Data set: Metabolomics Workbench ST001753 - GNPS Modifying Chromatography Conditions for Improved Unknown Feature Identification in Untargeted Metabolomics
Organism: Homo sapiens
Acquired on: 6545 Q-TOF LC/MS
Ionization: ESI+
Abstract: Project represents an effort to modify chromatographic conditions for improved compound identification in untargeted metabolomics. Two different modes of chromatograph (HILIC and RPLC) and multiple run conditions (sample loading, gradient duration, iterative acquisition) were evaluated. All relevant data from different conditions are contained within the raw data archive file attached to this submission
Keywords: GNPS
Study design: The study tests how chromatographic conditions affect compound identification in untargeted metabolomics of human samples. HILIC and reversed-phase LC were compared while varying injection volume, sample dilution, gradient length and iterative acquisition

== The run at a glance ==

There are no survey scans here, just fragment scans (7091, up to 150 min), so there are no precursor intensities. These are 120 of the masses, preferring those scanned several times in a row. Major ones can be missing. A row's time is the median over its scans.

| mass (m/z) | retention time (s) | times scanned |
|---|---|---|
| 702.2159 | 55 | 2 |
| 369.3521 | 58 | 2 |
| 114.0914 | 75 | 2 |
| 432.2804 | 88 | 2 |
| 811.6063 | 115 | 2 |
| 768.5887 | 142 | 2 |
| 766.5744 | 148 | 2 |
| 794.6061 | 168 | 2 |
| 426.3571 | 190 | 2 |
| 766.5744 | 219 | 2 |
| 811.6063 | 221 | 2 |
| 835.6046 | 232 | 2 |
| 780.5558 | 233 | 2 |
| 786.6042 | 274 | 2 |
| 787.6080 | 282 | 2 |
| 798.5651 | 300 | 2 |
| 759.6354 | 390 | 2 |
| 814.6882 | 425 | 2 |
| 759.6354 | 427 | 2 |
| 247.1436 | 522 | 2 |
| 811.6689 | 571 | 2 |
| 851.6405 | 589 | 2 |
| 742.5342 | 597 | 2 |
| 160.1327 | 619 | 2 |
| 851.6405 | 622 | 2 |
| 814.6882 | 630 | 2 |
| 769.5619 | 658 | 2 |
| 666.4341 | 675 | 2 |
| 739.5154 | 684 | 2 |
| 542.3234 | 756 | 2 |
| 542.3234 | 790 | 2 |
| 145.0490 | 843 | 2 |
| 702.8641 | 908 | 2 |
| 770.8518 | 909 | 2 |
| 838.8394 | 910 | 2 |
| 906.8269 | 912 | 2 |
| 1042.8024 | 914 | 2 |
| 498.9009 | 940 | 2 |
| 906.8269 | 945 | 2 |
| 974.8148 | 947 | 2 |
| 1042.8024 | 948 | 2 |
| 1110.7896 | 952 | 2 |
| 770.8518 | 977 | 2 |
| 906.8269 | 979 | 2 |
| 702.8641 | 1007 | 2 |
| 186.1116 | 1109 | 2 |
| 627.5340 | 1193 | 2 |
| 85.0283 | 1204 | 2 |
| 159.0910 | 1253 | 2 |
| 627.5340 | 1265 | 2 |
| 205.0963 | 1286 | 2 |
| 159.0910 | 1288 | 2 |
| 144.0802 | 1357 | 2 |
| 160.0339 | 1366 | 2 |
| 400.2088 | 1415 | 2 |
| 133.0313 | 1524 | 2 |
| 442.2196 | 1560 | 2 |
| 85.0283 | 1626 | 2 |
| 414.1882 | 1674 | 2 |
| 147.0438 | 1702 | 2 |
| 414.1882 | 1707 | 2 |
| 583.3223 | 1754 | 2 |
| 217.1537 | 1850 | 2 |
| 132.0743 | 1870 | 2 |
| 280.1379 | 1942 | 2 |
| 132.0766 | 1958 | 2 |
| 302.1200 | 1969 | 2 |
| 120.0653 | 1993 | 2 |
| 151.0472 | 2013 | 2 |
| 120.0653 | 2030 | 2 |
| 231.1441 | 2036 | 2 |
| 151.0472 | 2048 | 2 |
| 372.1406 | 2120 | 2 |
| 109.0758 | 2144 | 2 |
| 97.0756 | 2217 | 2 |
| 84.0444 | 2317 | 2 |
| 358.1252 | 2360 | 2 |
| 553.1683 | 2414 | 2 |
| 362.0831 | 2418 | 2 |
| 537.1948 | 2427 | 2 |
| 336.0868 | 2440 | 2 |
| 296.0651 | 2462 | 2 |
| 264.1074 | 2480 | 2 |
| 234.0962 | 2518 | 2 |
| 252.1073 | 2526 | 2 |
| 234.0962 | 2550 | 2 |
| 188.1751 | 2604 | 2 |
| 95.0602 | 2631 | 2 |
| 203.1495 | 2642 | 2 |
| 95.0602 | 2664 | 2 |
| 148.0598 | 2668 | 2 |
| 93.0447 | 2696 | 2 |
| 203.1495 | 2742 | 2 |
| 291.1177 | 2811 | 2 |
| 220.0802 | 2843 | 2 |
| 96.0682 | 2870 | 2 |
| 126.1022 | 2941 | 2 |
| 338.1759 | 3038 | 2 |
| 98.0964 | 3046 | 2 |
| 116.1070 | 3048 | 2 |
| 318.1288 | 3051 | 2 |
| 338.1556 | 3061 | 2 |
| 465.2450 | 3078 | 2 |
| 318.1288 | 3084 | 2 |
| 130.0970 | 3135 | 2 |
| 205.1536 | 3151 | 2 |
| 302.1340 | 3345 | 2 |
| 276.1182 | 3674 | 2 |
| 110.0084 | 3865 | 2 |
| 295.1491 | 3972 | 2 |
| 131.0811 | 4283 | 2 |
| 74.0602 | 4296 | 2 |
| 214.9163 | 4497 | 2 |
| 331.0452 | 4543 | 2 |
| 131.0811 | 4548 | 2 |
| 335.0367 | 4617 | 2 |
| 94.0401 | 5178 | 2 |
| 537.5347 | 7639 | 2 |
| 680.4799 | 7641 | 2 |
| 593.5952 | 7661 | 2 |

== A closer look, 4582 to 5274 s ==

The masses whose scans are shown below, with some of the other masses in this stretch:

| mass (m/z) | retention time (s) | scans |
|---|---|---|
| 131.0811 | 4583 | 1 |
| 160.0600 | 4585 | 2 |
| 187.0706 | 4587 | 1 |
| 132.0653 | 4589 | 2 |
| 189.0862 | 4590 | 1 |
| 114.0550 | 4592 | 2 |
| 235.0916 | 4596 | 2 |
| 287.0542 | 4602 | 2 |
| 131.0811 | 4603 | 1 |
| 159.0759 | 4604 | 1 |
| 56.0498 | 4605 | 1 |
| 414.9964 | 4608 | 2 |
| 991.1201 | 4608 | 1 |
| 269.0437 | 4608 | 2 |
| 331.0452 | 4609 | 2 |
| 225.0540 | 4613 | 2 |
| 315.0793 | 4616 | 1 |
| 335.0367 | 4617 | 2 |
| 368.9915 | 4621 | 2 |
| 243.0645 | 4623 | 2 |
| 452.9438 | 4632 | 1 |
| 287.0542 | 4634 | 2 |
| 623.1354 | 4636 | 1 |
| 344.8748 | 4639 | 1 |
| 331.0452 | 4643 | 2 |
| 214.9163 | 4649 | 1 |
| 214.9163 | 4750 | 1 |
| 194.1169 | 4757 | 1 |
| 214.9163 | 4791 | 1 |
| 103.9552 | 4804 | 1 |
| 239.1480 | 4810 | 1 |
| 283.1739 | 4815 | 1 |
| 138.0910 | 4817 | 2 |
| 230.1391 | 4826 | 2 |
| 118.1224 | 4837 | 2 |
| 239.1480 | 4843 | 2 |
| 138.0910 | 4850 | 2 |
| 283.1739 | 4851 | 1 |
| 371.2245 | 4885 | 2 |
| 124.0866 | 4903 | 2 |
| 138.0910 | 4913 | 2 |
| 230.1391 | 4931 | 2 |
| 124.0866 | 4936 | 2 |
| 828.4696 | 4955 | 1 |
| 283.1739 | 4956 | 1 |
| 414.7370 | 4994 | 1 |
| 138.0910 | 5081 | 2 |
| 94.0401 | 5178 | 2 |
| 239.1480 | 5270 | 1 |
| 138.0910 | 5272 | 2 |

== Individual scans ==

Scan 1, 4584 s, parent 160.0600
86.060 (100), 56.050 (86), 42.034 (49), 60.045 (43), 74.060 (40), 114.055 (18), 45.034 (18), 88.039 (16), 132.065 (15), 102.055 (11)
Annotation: C6H10NO4+; most likely C6H9NO4 as [M+H]+. No structure assigned. (p = 0.96). Class: Carboxylic acids and derivatives.
Ranked candidates: 2-(2-oxomorpholin-4-yl)acetic acid, O=C(O)CN1CCOC(=O)C1 as [M+H]+, p=0.17; N-(2-hydroxyethyl)iminodiacetic acid, O=C(O)CN(CCO)CC(=O)O as [M+H-H2O]+, p=0.17; 4-(2-hydroxyethyl)morpholine-2,5-dione, O=C1CN(CCO)C(=O)CO1 as [M+H]+, p=0.07; something else, p=0.59
Annotated peaks: 42.034 = C2H4N+; 45.034 = C2H5O+; 56.050 = C3H6N+; 60.045 = C2H6NO+; 74.060 = C3H8NO+ (C3H2O3 lost); 86.060 = C4H8NO+ (C2H2O3 lost); 88.039 = C3H6NO2+ (C3H4O2 lost); 102.055 = C4H8NO2+ (C2H2O2 lost); 114.055 = C5H8NO2+ (CH2O2 lost); 132.065 = C5H10NO3+ (CO lost)

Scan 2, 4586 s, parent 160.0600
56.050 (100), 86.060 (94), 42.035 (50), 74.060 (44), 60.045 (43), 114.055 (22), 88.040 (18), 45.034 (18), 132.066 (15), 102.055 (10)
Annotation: C6H10NO4+; most likely C6H9NO4 as [M+H]+. No structure assigned. (p = 0.96). Class: Carboxylic acids and derivatives.
Ranked candidates: 2-(2-oxomorpholin-4-yl)acetic acid, O=C(O)CN1CCOC(=O)C1 as [M+H]+, p=0.17; N-(2-hydroxyethyl)iminodiacetic acid, O=C(O)CN(CCO)CC(=O)O as [M+H-H2O]+, p=0.17; 4-(2-hydroxyethyl)morpholine-2,5-dione, O=C1CN(CCO)C(=O)CO1 as [M+H]+, p=0.07; something else, p=0.59
Annotated peaks: 42.035 = C2H4N+; 45.034 = C2H5O+; 56.050 = C3H6N+; 60.045 = C2H6NO+; 74.060 = C3H8NO+ (C3H2O3 lost); 86.060 = C4H8NO+ (C2H2O3 lost); 88.040 = C3H6NO2+ (C3H4O2 lost); 102.055 = C4H8NO2+ (C2H2O2 lost); 114.055 = C5H8NO2+ (CH2O2 lost); 132.066 = C5H10NO3+ (CO lost)

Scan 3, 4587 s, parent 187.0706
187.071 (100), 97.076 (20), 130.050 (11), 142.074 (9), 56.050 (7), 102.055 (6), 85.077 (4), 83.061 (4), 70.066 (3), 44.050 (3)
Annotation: The ion is C7H11N2O4+. (p = 0.99). Class: Carboxylic acids and derivatives.
Annotated peaks: 44.050 = C2H6N+; 56.050 = C3H6N+; 70.066 = C4H8N+; 83.061 = C4H7N2+; 85.077 = C4H9N2+; 97.076 = C5H9N2+ (C2H2O4 lost); 102.055 = C4H8NO2+ (C3H3NO2 lost); 130.050 = C5H8NO3+ (C2H3NO lost); 187.071 = C7H11N2O4+ precursor

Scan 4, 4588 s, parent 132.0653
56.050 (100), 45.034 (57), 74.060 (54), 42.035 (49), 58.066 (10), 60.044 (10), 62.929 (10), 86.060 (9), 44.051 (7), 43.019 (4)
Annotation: C5H10NO3+; most likely C5H9NO3 as [M+H]+. No structure assigned. (p = 0.91).
Ranked candidates for C5H9NO3 [M+H]+: 3-(2-hydroxyethyl)-1,3-oxazolidin-5-one, O=C1CN(CCO)CO1, p=0.06; 2-(1,3-oxazolidin-3-yl)acetic acid, O=C(O)CN1CCOC1, p=0.06; something else, p=0.88
Annotated peaks: 42.035 = C2H4N+ (C3H6O3 lost); 44.051 = C2H6N+ (C3H4O3 lost); 45.034 = C2H5O+ (C3H5NO2 lost); 56.050 = C3H6N+ (C2H4O3 lost); 60.044 = C2H6NO+ (C3H4O2 lost); 74.060 = C3H8NO+ (C2H2O2 lost); 86.060 = C4H8NO+ (CH2O2 lost)

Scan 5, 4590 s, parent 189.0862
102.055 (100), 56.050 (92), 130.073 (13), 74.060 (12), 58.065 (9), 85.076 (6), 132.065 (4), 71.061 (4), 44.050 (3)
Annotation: C7H13N2O4+; most likely C7H12N2O4 as [M+H]+. No structure assigned. (p = 0.82). Class: Carboxylic acids and derivatives.
Ranked candidates for C7H12N2O4 [M+H]+: 2-[3-(carboxymethyl)imidazolidin-1-yl]acetic acid, O=C(O)CN1CCN(CC(=O)O)C1, p=0.14; something else, p=0.86
Annotated peaks: 56.050 = C3H6N+; 58.065 = C3H8N+; 74.060 = C3H8NO+; 85.076 = C4H9N2+; 102.055 = C4H8NO2+ (C3H5NO2 lost); 132.065 = C5H10NO3+ (C2H3NO lost)

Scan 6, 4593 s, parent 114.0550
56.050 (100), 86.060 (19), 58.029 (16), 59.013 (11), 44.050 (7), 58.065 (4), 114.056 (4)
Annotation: C5H8NO2+; most likely C5H7NO2 as [M+H]+. No structure assigned. (p = 0.87).
Ranked candidates for C5H7NO2 [M+H]+: N-Methylsuccinimide, CN1C(=O)CCC1=O, p=0.18; 2-ethylidene-1,3-oxazolidin-4-one, CC=C1NC(=O)CO1, p=0.03; something else, p=0.79
Annotated peaks: 44.050 = C2H6N+ (C3H2O2 lost); 56.050 = C3H6N+ (C2H2O2 lost); 58.029 = C2H4NO+ (C3H4O lost); 58.065 = C3H8N+ (C2O2 lost); 59.013 = C2H3O2+ (C3H5N lost); 86.060 = C4H8NO+ (CO lost); 114.056 = C5H8NO2+ precursor

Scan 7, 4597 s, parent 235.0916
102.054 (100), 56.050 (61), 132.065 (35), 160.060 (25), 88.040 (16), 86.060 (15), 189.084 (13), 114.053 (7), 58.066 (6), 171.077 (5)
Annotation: [M+H]+ of C8H14N2O6, probably Ethylenediaminetriacetic acid, O=C(O)CNCCN(CC(=O)O)CC(=O)O. (p = 0.70). Class: Carboxylic acids and derivatives.
Ranked candidates for C8H14N2O6 [M+H]+: Ethylenediaminetriacetic acid, O=C(O)CNCCN(CC(=O)O)CC(=O)O, p=0.70; something else, p=0.30
Annotated peaks: 56.050 = C3H6N+; 58.066 = C3H8N+; 86.060 = C4H8NO+; 88.040 = C3H6NO2+; 102.054 = C4H8NO2+ from *CCNCC(=O)O; 132.065 = C5H10NO3+; 160.060 = C6H10NO4+ from *CCN(CC(=O)O)CC(=O)O; 171.077 = C7H11N2O3+ (CH2O2 + H2O lost)

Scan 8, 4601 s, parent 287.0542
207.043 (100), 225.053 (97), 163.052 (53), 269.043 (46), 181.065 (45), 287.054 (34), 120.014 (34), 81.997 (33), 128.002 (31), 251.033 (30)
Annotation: Losses from the precursor: H2O to 269.043, 2 H2O to 251.033.

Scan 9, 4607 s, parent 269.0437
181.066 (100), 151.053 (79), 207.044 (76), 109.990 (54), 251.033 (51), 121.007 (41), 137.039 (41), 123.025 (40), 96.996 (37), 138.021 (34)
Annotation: Best ion formula, uncertain: C15H9O5+. This scan alone may not settle the call. Much of the strong signal is not assigned to this ion.

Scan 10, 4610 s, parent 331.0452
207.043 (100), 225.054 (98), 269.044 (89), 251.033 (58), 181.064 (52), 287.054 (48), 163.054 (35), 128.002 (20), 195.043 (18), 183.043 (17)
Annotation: Likely calcium adduct ion: CaC10H15N2O8+. (p = 0.79)

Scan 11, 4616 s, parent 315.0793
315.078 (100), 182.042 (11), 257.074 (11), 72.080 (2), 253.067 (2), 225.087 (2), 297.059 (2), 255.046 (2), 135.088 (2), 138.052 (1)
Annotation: C10H16N2O8, [M+Na]+: EDTA or an isomer (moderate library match). O=C(O)CN(CCN(CC(=O)O)CC(=O)O)CC(=O)O. Belongs to Organic acids and derivatives / Carboxylic acids and derivatives.
Annotated peaks: 72.080 = C4H10N+; 138.052 = C5H9NNaO2+; 182.042 = C6H9NNaO4+; 257.074 = C8H14N2NaO6+ (C2H2O2 lost); 315.078 = C10H16N2NaO8+ precursor

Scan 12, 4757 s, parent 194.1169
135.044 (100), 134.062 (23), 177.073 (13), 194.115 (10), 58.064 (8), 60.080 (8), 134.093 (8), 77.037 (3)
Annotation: The ion is C11H16NO2+. (p = 0.95).
Annotated peaks: 58.064 = C3H8N+; 60.080 = C3H10N+; 135.044 = C8H7O2+ (C3H9N lost)

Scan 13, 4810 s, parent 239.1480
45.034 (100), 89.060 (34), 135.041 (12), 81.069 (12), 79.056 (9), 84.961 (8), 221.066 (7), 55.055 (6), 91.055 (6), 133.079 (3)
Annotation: [M+H]+ of C10H22O6, probably pentaethylene glycol, OCCOCCOCCOCCOCCO. (p = 0.78). Class: Organooxygen compounds.
Ranked candidates for C10H22O6 [M+H]+: pentaethylene glycol, OCCOCCOCCOCCOCCO, p=0.78; something else, p=0.22
Annotated peaks: 45.034 = C2H5O+; 55.055 = C4H7+; 81.069 = C6H9+; 89.060 = C4H9O2+ from *CCOCCO; 91.055 = C7H7+

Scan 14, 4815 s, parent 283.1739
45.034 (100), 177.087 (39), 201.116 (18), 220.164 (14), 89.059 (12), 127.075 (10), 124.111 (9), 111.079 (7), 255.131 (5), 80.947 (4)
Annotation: Tentatively Hexaethylene glycol, OCCOCCOCCOCCOCCOCCO (C12H26O7, [M+H]+). This spectrum alone may not be enough to confirm it. (p = 0.56).
Ranked candidates for C12H26O7 [M+H]+: Hexaethylene glycol, OCCOCCOCCOCCOCCOCCO, p=0.56; something else, p=0.44
Annotated peaks: 45.034 = C2H5O+; 89.059 = C4H9O2+; 127.075 = C7H11O2+

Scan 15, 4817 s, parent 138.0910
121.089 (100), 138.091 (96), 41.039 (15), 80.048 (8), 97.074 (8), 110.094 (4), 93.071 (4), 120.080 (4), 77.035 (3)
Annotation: C8H12NO+; most likely C8H11NO as [M+H]+. No structure assigned. (p = 0.72).
Ranked candidates: 2,4,6-Trimethylpyridine 1-oxide, Cc1cc(C)[n+]([O-])c(C)c1 as [M+H]+, p=0.25; 1-hydroxy-2,4,5-trimethylpyridin-1-ium, Cc1cc(C)[n+](O)cc1C as [M]+, p=0.13; 1-hydroxy-2,3,6-trimethylpyridin-1-ium, Cc1ccc(C)[n+](O)c1C as [M]+, p=0.09; 1-hydroxy-2,3,4-trimethylpyridin-1-ium, Cc1cc[n+](O)c(C)c1C as [M]+, p=0.07; 2,3,5-trimethyl-1-oxidopyridin-1-ium, Cc1cc(C)c(C)[n+]([O-])c1 as [M+H]+, p=0.04; something else, p=0.42
Annotated peaks: 41.039 = C3H5+ (C5H7NO lost); 121.089 = C8H11N+•; 138.091 = C8H12NO+ precursor

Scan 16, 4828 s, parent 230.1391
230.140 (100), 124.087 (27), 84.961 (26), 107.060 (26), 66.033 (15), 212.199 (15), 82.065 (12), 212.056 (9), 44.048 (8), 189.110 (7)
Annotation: Best ion formula, uncertain: C12H16N5+. This spectrum alone may not be enough to confirm it. (p = 0.75).
Annotated peaks: 66.033 = C4H4N+; 82.065 = C5H8N+; 107.060 = C6H7N2+; 124.087 = C6H10N3+; 230.140 = C12H16N5+ precursor

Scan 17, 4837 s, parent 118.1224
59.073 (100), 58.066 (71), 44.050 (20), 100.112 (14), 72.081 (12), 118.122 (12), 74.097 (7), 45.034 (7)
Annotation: [M+H]+ of C6H15NO, probably N,N-Diethylethanolamine, CCN(CC)CCO. (p = 0.80). Class: Organonitrogen compounds.
Ranked candidates for C6H15NO [M+H]+: N,N-Diethylethanolamine, CCN(CC)CCO, p=0.80; something else, p=0.20
Annotated peaks: 44.050 = C2H6N+ (C4H10O lost); 45.034 = C2H5O+ (C4H11N lost); 58.066 = C3H8N+ (C3H8O lost); 72.081 = C4H10N+ (C2H6O lost); 74.097 = C4H12N+ (C2H4O lost); 100.112 = C6H14N+ (H2O lost); 118.122 = C6H16NO+ precursor

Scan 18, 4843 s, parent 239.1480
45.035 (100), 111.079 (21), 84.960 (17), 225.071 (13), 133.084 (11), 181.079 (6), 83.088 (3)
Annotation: [M+H]+ of C10H22O6, probably pentaethylene glycol, OCCOCCOCCOCCOCCO. (p = 0.76). Class: Organooxygen compounds. This scan alone may not settle the call.
Ranked candidates for C10H22O6 [M+H]+: pentaethylene glycol, OCCOCCOCCOCCOCCO, p=0.76; something else, p=0.24
Annotated peaks: 45.035 = C2H5O+; 111.079 = C7H11O+

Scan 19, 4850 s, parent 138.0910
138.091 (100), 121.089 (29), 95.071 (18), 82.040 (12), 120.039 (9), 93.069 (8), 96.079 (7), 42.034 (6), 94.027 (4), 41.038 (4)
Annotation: C8H12NO+; most likely C8H11NO as [M+H]+. No structure assigned.

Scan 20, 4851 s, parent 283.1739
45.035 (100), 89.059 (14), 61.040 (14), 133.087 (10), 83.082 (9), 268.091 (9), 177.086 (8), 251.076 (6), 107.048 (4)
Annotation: Tentatively Hexaethylene glycol, OCCOCCOCCOCCOCCOCCO (C12H26O7, [M+H]+). This spectrum alone may not be enough to confirm it. (p = 0.63).
Ranked candidates for C12H26O7 [M+H]+: Hexaethylene glycol, OCCOCCOCCOCCOCCOCCO, p=0.63; something else, p=0.37
Annotated peaks: 45.035 = C2H5O+; 89.059 = C4H9O2+; 107.048 = C7H7O+; 133.087 = C6H13O3+

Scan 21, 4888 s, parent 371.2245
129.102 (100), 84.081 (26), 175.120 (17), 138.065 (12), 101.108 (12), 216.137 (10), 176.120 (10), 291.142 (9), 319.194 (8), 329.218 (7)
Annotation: By mass alone: 101.108 C5H13N2+, 84.081 C5H10N+. Commonly read as 84.081 (lysine or pipecolate immonium), though other structures fit.

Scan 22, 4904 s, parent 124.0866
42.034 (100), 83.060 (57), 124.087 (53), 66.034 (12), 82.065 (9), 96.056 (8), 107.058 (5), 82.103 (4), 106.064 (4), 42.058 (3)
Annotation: The ion is C6H10N3+. (p = 1.00).
Annotated peaks: 42.034 = C2H4N+ (C4H6N2 lost); 66.034 = C4H4N+ (C2H6N2 lost); 82.065 = C5H8N+ (CH2N2 lost); 83.060 = C4H7N2+ (C2H3N lost); 96.056 = C4H6N3+ (C2H4 lost); 124.087 = C6H10N3+ precursor

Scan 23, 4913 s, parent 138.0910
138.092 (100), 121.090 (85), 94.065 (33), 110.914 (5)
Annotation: C8H12NO+; most likely C8H11NO as [M+H]+. No structure assigned. (p = 0.93).
Ranked candidates: C=C1C=C[N+]2([O-])CCCC12 as [M+H]+ (in silico), p=0.07; 2-ethyl-1-hydroxy-6-methylpyridin-1-ium, CCc1cccc(C)[n+]1O as [M]+, p=0.05; 6-methyl-7-nitrosohepta-1,2,3-triene, C=C=C=CCC(C)CN=O as [M+H]+, p=0.04; something else, p=0.84
Annotated peaks: 94.065 = C6H8N+ (C2H4O lost); 121.090 = C8H11N+•; 138.092 = C8H12NO+ precursor

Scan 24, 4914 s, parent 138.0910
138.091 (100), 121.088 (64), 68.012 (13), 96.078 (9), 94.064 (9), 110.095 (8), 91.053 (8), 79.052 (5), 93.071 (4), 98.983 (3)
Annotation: The ion is C8H12NO+. (p = 1.00).
Ranked candidates: 2,4,6-Trimethylpyridine 1-oxide, Cc1cc(C)[n+]([O-])c(C)c1 as [M+H]+, p=0.11; 1-hydroxy-3,4,5-trimethylpyridin-1-ium, Cc1c[n+](O)cc(C)c1C as [M]+, p=0.10; 1-hydroxy-2,3,6-trimethylpyridin-1-ium, Cc1ccc(C)[n+](O)c1C as [M]+, p=0.09; 1-hydroxy-2,3,4-trimethylpyridin-1-ium, Cc1cc[n+](O)c(C)c1C as [M]+, p=0.05; something else, p=0.65
Annotated peaks: 68.012 = C3H2NO+ (C5H10 lost); 91.053 = C7H7+ (CH5NO lost); 93.071 = C7H9+ (CH3NO lost); 94.064 = C6H8N+ (C2H4O lost); 121.088 = C8H11N+•; 138.091 = C8H12NO+ precursor

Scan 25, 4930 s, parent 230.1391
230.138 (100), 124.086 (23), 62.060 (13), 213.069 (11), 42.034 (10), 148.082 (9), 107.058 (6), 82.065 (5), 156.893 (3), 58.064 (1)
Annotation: The ion is C12H16N5+. (p = 0.93). Class: Diazines.
Annotated peaks: 42.034 = C2H4N+; 82.065 = C5H8N+; 124.086 = C6H10N3+; 230.138 = C12H16N5+ precursor

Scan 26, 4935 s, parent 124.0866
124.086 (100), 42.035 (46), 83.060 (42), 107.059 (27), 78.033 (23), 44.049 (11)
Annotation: The ion is C6H10N3+. (p = 1.00).
Annotated peaks: 42.035 = C2H4N+ (C4H6N2 lost); 44.049 = C2H6N+ (C4H4N2 lost); 78.033 = C5H4N+ (CH6N2 lost); 83.060 = C4H7N2+ (C2H3N lost); 107.059 = C6H7N2+ (NH3 lost); 124.086 = C6H10N3+ precursor

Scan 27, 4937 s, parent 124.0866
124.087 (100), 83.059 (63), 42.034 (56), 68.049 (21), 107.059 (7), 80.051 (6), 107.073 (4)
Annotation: The ion is C6H10N3+. (p = 1.00).
Annotated peaks: 42.034 = C2H4N+ (C4H6N2 lost); 68.049 = C4H6N+ (C2H4N2 lost); 83.059 = C4H7N2+ (C2H3N lost); 124.087 = C6H10N3+ precursor

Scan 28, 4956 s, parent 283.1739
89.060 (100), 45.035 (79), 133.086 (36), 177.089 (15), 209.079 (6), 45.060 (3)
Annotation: C12H26O7, seen as [M+H]+; assigned to Hexaethylene glycol, OCCOCCOCCOCCOCCOCCO. (p = 0.96). Class: Organooxygen compounds.
Ranked candidates for C12H26O7 [M+H]+: Hexaethylene glycol, OCCOCCOCCOCCOCCOCCO, p=0.96; something else, p=0.04
Annotated peaks: 45.035 = C2H5O+; 89.060 = C4H9O2+ from *CCOCCO; 133.086 = C6H13O3+ from *CCOCCOCCO

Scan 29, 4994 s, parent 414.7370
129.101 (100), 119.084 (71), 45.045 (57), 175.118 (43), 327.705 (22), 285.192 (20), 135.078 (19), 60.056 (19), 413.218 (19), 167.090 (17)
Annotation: Unassigned.

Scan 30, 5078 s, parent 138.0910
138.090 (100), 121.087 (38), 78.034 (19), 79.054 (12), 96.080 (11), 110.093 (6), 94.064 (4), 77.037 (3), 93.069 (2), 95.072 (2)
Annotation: The ion is C8H12NO+.

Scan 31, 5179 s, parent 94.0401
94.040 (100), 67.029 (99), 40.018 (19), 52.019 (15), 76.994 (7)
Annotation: C4H4N3+; most likely C4H3N3 as [M+H]+. No structure assigned. (p = 0.99).
Annotated peaks: 40.018 = C2H2N+ (C2H2N2 lost); 52.019 = C3H2N+ (CH2N2 lost); 67.029 = C3H3N2+ (HCN lost); 94.040 = C4H4N3+ precursor

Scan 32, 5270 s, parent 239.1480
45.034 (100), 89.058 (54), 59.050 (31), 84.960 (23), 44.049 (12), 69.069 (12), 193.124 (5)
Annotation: Tentatively pentaethylene glycol, OCCOCCOCCOCCOCCO (C10H22O6, [M+H]+). (p = 0.61). Class: Organooxygen compounds. This scan alone may not settle the call.
Ranked candidates for C10H22O6 [M+H]+: pentaethylene glycol, OCCOCCOCCOCCOCCO, p=0.61; something else, p=0.39
Annotated peaks: 45.034 = C2H5O+; 59.050 = C3H7O+

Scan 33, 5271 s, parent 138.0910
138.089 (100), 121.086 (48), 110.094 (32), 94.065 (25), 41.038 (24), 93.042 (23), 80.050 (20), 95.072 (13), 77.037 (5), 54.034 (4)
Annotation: By mass alone: 94.065 C6H8N+, 80.050 C5H6N+, 54.034 C3H4N+, 41.038 C3H5+.

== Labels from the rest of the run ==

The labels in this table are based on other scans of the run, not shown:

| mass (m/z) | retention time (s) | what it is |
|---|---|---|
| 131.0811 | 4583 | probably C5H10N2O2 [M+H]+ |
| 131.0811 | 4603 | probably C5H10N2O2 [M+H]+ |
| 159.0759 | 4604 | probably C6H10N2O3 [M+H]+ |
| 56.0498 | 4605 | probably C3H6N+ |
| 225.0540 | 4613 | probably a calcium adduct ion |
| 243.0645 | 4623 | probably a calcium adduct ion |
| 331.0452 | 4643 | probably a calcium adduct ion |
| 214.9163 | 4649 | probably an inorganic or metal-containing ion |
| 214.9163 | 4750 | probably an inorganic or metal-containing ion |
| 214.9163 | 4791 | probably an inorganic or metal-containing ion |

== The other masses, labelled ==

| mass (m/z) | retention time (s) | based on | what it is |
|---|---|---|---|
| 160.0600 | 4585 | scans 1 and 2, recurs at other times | probably C6H9NO4 [M+H]+ (perhaps background, or a peak's tail) |
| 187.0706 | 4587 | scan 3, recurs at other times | C7H11N2O4+ (perhaps background, or a peak's tail) |
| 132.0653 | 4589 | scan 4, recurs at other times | probably C5H9NO3 [M+H]+ (perhaps background, or a peak's tail) |
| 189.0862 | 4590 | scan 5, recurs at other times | probably C7H12N2O4 [M+H]+ (perhaps background, or a peak's tail) |
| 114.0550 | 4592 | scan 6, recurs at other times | probably C5H7NO2 [M+H]+ (perhaps background, or a peak's tail) |
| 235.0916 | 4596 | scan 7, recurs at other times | likely Ethylenediaminetriacetic acid, C8H14N2O6 [M+H]+ (perhaps background, or a peak's tail) |
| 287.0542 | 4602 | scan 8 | unlabelled |
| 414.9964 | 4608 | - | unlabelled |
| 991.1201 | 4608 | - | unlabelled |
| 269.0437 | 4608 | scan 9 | tentatively C15H9O5+ (the spectrum may be mixed) |
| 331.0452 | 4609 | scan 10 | probably a calcium adduct ion |
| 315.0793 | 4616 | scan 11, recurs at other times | tentatively EDTA or an isomer, C10H16N2O8 [M+Na]+, usually a lab contaminant (perhaps background, or a peak's tail) |
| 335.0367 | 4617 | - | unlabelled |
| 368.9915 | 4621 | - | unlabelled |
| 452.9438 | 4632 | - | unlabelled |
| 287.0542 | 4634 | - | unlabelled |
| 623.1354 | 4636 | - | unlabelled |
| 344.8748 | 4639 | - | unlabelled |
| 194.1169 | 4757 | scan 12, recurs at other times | C11H16NO2+ (perhaps background, or a peak's tail) |
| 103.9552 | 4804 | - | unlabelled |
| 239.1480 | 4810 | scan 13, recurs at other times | likely pentaethylene glycol, C10H22O6 [M+H]+, usually a lab contaminant (perhaps background, or a peak's tail) |
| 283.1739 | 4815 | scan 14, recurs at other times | tentatively Hexaethylene glycol, C12H26O7 [M+H]+, usually a lab contaminant (perhaps background, or a peak's tail) |
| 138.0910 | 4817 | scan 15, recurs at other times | probably C8H11NO [M+H]+ (perhaps background, or a peak's tail) |
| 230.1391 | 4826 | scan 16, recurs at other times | tentatively C12H16N5+ (perhaps background, or a peak's tail) |
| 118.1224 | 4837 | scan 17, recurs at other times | likely N,N-Diethylethanolamine, C6H15NO [M+H]+, usually a lab contaminant (perhaps background, or a peak's tail) |
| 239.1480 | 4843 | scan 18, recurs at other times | likely pentaethylene glycol, C10H22O6 [M+H]+, usually a lab contaminant (perhaps background, or a peak's tail) |
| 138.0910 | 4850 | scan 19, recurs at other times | probably C8H11NO [M+H]+ (perhaps background, or a peak's tail) |
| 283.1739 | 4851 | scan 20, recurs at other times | tentatively Hexaethylene glycol, C12H26O7 [M+H]+, usually a lab contaminant (perhaps background, or a peak's tail) |
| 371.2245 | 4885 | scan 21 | unlabelled |
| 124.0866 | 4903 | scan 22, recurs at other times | C6H10N3+ (perhaps background, or a peak's tail) |
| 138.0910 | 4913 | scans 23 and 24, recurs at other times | probably C8H11NO [M+H]+ (perhaps background, or a peak's tail) |
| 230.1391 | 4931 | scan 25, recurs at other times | C12H16N5+ (perhaps background, or a peak's tail) |
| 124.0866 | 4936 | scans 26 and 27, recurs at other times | C6H10N3+ (perhaps background, or a peak's tail) |
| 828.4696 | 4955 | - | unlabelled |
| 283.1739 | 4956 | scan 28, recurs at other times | Hexaethylene glycol, C12H26O7 [M+H]+, usually a lab contaminant (perhaps background, or a peak's tail) |
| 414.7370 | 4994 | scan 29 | unlabelled |
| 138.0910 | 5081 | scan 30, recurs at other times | probably C8H12NO+ (perhaps background, or a peak's tail) |
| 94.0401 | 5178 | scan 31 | probably C4H3N3 [M+H]+ |
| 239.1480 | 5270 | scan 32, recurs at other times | tentatively pentaethylene glycol, C10H22O6 [M+H]+, usually a lab contaminant (perhaps background, or a peak's tail) |
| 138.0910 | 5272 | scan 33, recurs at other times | unlabelled (perhaps background, or a peak's tail) |